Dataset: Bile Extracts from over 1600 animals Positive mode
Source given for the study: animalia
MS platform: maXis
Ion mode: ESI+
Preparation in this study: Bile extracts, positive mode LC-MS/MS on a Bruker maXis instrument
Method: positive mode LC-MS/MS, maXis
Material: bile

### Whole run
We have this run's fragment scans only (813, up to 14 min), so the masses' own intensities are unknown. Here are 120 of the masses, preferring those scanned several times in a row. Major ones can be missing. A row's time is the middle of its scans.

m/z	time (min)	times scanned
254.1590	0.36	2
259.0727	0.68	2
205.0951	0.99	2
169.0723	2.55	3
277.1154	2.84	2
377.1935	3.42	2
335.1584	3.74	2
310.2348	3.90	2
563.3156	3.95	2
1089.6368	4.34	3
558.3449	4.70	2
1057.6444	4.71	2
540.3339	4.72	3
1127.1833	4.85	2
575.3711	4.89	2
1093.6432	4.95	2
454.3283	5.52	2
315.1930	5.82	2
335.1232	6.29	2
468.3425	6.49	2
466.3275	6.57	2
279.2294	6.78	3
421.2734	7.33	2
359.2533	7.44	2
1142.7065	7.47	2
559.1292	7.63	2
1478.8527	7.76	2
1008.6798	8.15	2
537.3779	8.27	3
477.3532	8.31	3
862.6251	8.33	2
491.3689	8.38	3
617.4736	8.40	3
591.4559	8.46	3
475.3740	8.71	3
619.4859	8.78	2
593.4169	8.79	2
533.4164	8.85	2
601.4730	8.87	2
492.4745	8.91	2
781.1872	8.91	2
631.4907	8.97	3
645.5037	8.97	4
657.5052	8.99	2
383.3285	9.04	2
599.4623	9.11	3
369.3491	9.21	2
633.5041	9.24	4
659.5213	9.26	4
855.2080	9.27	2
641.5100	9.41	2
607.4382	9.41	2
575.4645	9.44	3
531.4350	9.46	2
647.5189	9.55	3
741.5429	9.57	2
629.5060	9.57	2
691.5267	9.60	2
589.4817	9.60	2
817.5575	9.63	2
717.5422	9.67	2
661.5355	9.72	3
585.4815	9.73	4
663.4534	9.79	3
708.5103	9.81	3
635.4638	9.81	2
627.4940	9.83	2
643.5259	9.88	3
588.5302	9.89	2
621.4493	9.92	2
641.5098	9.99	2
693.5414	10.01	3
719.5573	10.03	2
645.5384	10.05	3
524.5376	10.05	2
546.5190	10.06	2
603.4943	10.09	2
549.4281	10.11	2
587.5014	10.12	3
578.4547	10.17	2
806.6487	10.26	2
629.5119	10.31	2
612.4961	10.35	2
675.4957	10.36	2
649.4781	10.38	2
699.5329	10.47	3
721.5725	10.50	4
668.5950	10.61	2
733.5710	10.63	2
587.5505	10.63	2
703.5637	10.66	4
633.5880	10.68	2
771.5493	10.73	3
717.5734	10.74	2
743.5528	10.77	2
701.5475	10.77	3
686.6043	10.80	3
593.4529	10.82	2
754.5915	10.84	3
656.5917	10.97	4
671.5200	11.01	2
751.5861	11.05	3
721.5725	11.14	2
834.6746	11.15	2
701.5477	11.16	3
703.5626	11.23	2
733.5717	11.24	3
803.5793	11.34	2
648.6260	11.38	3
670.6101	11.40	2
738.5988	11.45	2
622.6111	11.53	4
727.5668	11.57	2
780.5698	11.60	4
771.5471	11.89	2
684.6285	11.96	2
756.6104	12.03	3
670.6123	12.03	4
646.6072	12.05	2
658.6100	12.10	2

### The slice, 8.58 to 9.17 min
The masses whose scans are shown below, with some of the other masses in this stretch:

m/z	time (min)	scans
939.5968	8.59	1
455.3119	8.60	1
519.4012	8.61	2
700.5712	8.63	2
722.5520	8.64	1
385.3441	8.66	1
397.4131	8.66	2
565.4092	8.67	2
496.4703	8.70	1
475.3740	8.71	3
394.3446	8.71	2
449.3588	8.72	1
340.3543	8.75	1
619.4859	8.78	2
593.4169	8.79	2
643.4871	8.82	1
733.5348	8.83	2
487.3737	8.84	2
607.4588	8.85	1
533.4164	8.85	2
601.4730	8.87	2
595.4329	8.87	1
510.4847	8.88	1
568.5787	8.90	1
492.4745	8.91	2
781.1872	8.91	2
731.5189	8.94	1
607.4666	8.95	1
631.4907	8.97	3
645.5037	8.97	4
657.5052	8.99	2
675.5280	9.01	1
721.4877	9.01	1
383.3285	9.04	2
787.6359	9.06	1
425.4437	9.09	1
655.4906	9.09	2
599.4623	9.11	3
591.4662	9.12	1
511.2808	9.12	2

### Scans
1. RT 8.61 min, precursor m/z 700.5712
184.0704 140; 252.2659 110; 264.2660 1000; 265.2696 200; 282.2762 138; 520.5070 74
Level 3: HexCer 18:1;O2/16:0 | C40H77NO8 | [M+H]+. Double-bond positions are not determined.
Assigned peaks: 252.2659 C17H34N+; 264.2660 C18H34N+; 282.2762 C18H36NO+; 520.5070 C34H66NO2+ (C6H12O6 lost)

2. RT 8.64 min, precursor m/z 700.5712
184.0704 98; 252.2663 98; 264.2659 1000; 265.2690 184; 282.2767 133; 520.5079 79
hexosylceramide; HexCer 18:1;O2/16:0; C40H77NO8; [M+H]+.
Assigned peaks: 252.2663 C17H34N+; 264.2659 C18H34N+; 282.2767 C18H36NO+; 520.5079 C34H66NO2+ (C6H12O6 lost)

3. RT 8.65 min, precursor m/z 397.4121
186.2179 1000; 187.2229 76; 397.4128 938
Ion C25H53N2O+, likely [M+H]+ of C25H52N2O; structure open. This scan alone may not settle the call.
Structure candidates for C25H52N2O [M+H]+, most likely first: 1,3-didodecylurea, CCCCCCCCCCCCNC(=O)NCCCCCCCCCCCC, p=0.29; something else, p=0.71
Assigned peaks: 186.2179 C12H28N+; 397.4128 precursor

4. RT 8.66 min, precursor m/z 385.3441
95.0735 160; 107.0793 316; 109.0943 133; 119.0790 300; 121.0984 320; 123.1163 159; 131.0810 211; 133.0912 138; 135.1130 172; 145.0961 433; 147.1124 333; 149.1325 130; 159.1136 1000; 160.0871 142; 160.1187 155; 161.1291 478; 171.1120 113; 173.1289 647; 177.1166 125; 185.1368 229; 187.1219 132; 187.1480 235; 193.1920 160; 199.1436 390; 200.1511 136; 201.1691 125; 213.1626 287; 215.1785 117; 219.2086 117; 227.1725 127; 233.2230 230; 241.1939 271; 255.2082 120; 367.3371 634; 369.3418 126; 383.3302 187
Best ion formula, uncertain: C27H45O+. Much of the strong signal is not assigned to this ion.

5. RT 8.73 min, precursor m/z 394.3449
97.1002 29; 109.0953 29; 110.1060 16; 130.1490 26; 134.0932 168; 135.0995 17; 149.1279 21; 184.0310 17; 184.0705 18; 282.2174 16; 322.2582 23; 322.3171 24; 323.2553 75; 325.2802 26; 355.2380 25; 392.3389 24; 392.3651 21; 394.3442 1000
Ion formula C28H44N+; adduct and structure open. This scan alone may not settle the call.

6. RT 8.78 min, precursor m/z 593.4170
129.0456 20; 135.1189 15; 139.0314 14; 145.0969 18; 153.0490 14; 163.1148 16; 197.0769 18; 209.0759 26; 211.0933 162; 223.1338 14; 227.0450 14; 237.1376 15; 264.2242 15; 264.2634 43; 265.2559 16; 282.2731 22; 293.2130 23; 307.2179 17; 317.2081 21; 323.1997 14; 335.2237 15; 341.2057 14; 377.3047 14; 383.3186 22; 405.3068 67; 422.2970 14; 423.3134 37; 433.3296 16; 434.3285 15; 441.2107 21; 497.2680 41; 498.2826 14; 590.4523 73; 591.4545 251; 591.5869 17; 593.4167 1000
Ion formula C36H58NaO5+; adduct and structure open. This scan alone may not settle the call.

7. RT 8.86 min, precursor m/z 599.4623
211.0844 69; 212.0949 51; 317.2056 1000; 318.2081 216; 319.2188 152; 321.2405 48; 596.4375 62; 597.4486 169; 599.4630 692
Best ion formula, uncertain: C36H64NaO5+.
Assigned peaks: 319.2188 C18H32NaO3+; 321.2405 C20H33O3+; 599.4630 precursor

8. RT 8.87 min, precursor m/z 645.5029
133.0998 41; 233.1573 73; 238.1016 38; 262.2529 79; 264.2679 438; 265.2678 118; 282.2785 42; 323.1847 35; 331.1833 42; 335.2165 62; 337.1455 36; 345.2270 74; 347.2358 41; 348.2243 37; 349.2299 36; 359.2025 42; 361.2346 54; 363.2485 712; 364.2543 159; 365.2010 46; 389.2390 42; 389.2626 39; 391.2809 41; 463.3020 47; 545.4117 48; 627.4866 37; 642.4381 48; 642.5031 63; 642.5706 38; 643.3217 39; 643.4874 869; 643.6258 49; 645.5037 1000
Best ion formula, uncertain: C38H70NaO6+. This scan alone may not settle the call.

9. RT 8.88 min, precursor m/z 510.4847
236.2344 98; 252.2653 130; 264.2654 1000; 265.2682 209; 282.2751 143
Level 3: Cer 18:1;O2/14:0 | C32H63NO3 | [M+H]+. Double-bond positions are not determined.
Assigned peaks: 236.2344 C16H30N+; 252.2653 C17H34N+; 264.2654 C18H34N+; 282.2751 C18H36NO+

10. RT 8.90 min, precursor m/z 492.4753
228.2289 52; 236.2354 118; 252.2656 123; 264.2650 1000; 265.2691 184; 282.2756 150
Comes out with scan 9, and the two masses fit one molecule, C32H63NO3, as [M+H]+ there and [M+H-H2O]+ here. Level 3: Cer 18:1;O2/14:0 | C32H63NO3 | [M+H-H2O]+. Double-bond positions are not determined.
Assigned peaks: 228.2289 C14H30NO+; 236.2354 C16H30N+; 252.2656 C17H34N+; 264.2650 C18H34N+; 282.2756 C18H36NO+

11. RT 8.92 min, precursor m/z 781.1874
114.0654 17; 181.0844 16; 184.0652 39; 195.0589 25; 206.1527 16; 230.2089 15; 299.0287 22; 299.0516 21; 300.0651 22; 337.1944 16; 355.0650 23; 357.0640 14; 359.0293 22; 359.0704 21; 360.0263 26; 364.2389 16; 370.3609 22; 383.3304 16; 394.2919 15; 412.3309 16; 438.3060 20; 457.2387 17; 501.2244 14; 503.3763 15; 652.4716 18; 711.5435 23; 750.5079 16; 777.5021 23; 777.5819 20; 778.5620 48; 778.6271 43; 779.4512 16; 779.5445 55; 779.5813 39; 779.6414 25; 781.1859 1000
Reads as siloxane background ion. This scan alone may not settle the call.

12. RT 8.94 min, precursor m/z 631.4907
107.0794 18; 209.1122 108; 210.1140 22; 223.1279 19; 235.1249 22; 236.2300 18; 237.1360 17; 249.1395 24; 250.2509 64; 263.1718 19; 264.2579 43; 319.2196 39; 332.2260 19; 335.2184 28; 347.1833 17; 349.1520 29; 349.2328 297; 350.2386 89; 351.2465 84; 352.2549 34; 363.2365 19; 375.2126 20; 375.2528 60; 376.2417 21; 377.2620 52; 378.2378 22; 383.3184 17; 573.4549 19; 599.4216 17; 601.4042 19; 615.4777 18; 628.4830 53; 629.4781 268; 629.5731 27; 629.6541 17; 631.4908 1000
Best ion formula, uncertain: C39H67O6+.

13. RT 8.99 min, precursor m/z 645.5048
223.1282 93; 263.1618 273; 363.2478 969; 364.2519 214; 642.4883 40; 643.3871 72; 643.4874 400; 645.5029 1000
Best ion formula, uncertain: C38H70NaO6+.
Assigned peaks: 223.1282 C11H20NaO3+; 645.5029 precursor

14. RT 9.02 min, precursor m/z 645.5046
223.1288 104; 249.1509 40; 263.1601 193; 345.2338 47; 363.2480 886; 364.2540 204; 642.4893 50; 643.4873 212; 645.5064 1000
Best ion formula, uncertain: C38H70NaO6+.
Assigned peaks: 345.2338 C20H34NaO3+; 645.5064 precursor

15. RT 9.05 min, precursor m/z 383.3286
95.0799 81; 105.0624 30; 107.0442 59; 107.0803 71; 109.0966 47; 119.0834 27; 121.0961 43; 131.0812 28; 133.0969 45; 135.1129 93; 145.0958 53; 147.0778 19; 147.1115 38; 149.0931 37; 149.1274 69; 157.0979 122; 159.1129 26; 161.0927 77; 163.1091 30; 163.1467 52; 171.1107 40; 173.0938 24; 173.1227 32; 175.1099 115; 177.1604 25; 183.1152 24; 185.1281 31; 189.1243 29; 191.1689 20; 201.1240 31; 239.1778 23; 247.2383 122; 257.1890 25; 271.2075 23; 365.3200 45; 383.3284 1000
Ion formula C27H43O+; adduct and structure open. This scan alone may not settle the call.

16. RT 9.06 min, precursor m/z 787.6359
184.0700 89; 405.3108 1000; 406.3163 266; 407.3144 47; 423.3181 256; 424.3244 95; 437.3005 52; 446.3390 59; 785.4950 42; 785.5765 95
Ion formula C54H84NaO2+; adduct and structure open.

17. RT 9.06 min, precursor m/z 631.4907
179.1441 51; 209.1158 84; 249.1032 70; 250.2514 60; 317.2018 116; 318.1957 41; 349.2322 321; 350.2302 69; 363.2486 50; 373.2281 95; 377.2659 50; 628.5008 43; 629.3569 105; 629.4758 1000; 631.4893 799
Ion formula C37H68NaO6+; adduct and structure open. This scan alone may not settle the call.

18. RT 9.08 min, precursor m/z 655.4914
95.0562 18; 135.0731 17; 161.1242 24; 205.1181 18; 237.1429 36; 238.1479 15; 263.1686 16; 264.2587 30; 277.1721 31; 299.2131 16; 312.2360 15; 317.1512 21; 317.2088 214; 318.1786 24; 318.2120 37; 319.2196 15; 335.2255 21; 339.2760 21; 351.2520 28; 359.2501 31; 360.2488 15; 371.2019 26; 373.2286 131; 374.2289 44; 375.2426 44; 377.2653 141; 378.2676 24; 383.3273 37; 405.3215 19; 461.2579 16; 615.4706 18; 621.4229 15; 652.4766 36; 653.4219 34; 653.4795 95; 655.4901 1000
Best ion formula, uncertain: C39H68NaO6+.
Assigned peaks: 237.1429 C12H22NaO3+; 277.1721 C15H26NaO3+; 319.2196 C18H32NaO3+; 351.2520 C21H35O4+; 359.2501 C21H36NaO3+; 373.2286 C21H34NaO4+; 655.4901 precursor

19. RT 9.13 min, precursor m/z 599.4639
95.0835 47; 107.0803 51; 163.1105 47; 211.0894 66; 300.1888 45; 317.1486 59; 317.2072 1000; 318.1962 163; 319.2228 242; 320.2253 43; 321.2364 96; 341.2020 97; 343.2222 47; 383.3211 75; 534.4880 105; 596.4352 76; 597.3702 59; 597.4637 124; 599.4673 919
Best ion formula, uncertain: C38H63O5+. This scan alone may not settle the call.
Assigned peaks: 95.0835 C7H11+; 163.1105 C11H15O+; 317.2072 C20H29O3+; 319.2228 C20H31O3+; 321.2364 C20H33O3+; 343.2222 C22H31O3+; 599.4673 precursor

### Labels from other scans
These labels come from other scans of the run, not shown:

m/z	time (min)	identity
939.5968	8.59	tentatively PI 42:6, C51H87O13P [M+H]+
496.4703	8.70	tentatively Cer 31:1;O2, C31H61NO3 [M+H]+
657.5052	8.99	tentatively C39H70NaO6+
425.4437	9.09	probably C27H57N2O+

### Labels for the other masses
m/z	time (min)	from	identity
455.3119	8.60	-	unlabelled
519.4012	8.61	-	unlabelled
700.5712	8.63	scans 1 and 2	HexCer 18:1;O2/16:0, C40H77NO8 [M+H]+
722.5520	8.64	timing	probably [M+Na]+ of the molecule that gives 700.5712 (HexCer 18:1;O2/16:0)
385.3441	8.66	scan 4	tentatively C27H45O+ (the spectrum may be mixed)
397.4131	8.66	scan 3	probably C25H52N2O [M+H]+
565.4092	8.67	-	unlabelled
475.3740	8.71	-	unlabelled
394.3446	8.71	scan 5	probably C28H44N+
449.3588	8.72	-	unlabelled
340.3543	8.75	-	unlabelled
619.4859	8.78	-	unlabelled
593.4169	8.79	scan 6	probably C36H58NaO5+
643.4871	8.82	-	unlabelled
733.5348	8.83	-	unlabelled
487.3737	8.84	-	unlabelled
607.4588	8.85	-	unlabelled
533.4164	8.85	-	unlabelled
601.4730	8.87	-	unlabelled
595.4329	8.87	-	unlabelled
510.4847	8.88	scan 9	Cer 18:1;O2/14:0, C32H63NO3 [M+H]+
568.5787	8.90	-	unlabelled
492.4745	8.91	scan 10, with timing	probably [M+H-H2O]+ of the molecule that gives 510.4847 (Cer 18:1;O2/14:0)
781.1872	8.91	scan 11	probably a siloxane background ion
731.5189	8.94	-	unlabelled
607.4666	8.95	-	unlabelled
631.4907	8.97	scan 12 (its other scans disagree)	tentatively C39H67O6+
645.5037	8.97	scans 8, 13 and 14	tentatively C38H70NaO6+
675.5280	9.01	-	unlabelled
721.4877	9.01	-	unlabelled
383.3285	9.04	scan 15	probably C27H43O+
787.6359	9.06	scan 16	C54H84NaO2+
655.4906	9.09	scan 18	tentatively C39H68NaO6+
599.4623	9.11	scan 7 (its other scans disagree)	tentatively C36H64NaO5+
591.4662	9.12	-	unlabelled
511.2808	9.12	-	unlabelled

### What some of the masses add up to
- At 8.63 min, 2 masses probably come from one molecule, HexCer 18:1;O2/16:0 (C40H77NO8): 700.5712 [M+H]+ and 722.5520 [M+Na]+.
- At 8.88 min, 2 masses probably come from one molecule, Cer 18:1;O2/14:0 (C32H63NO3): 510.4847 [M+H]+ and 492.4745 [M+H-H2O]+.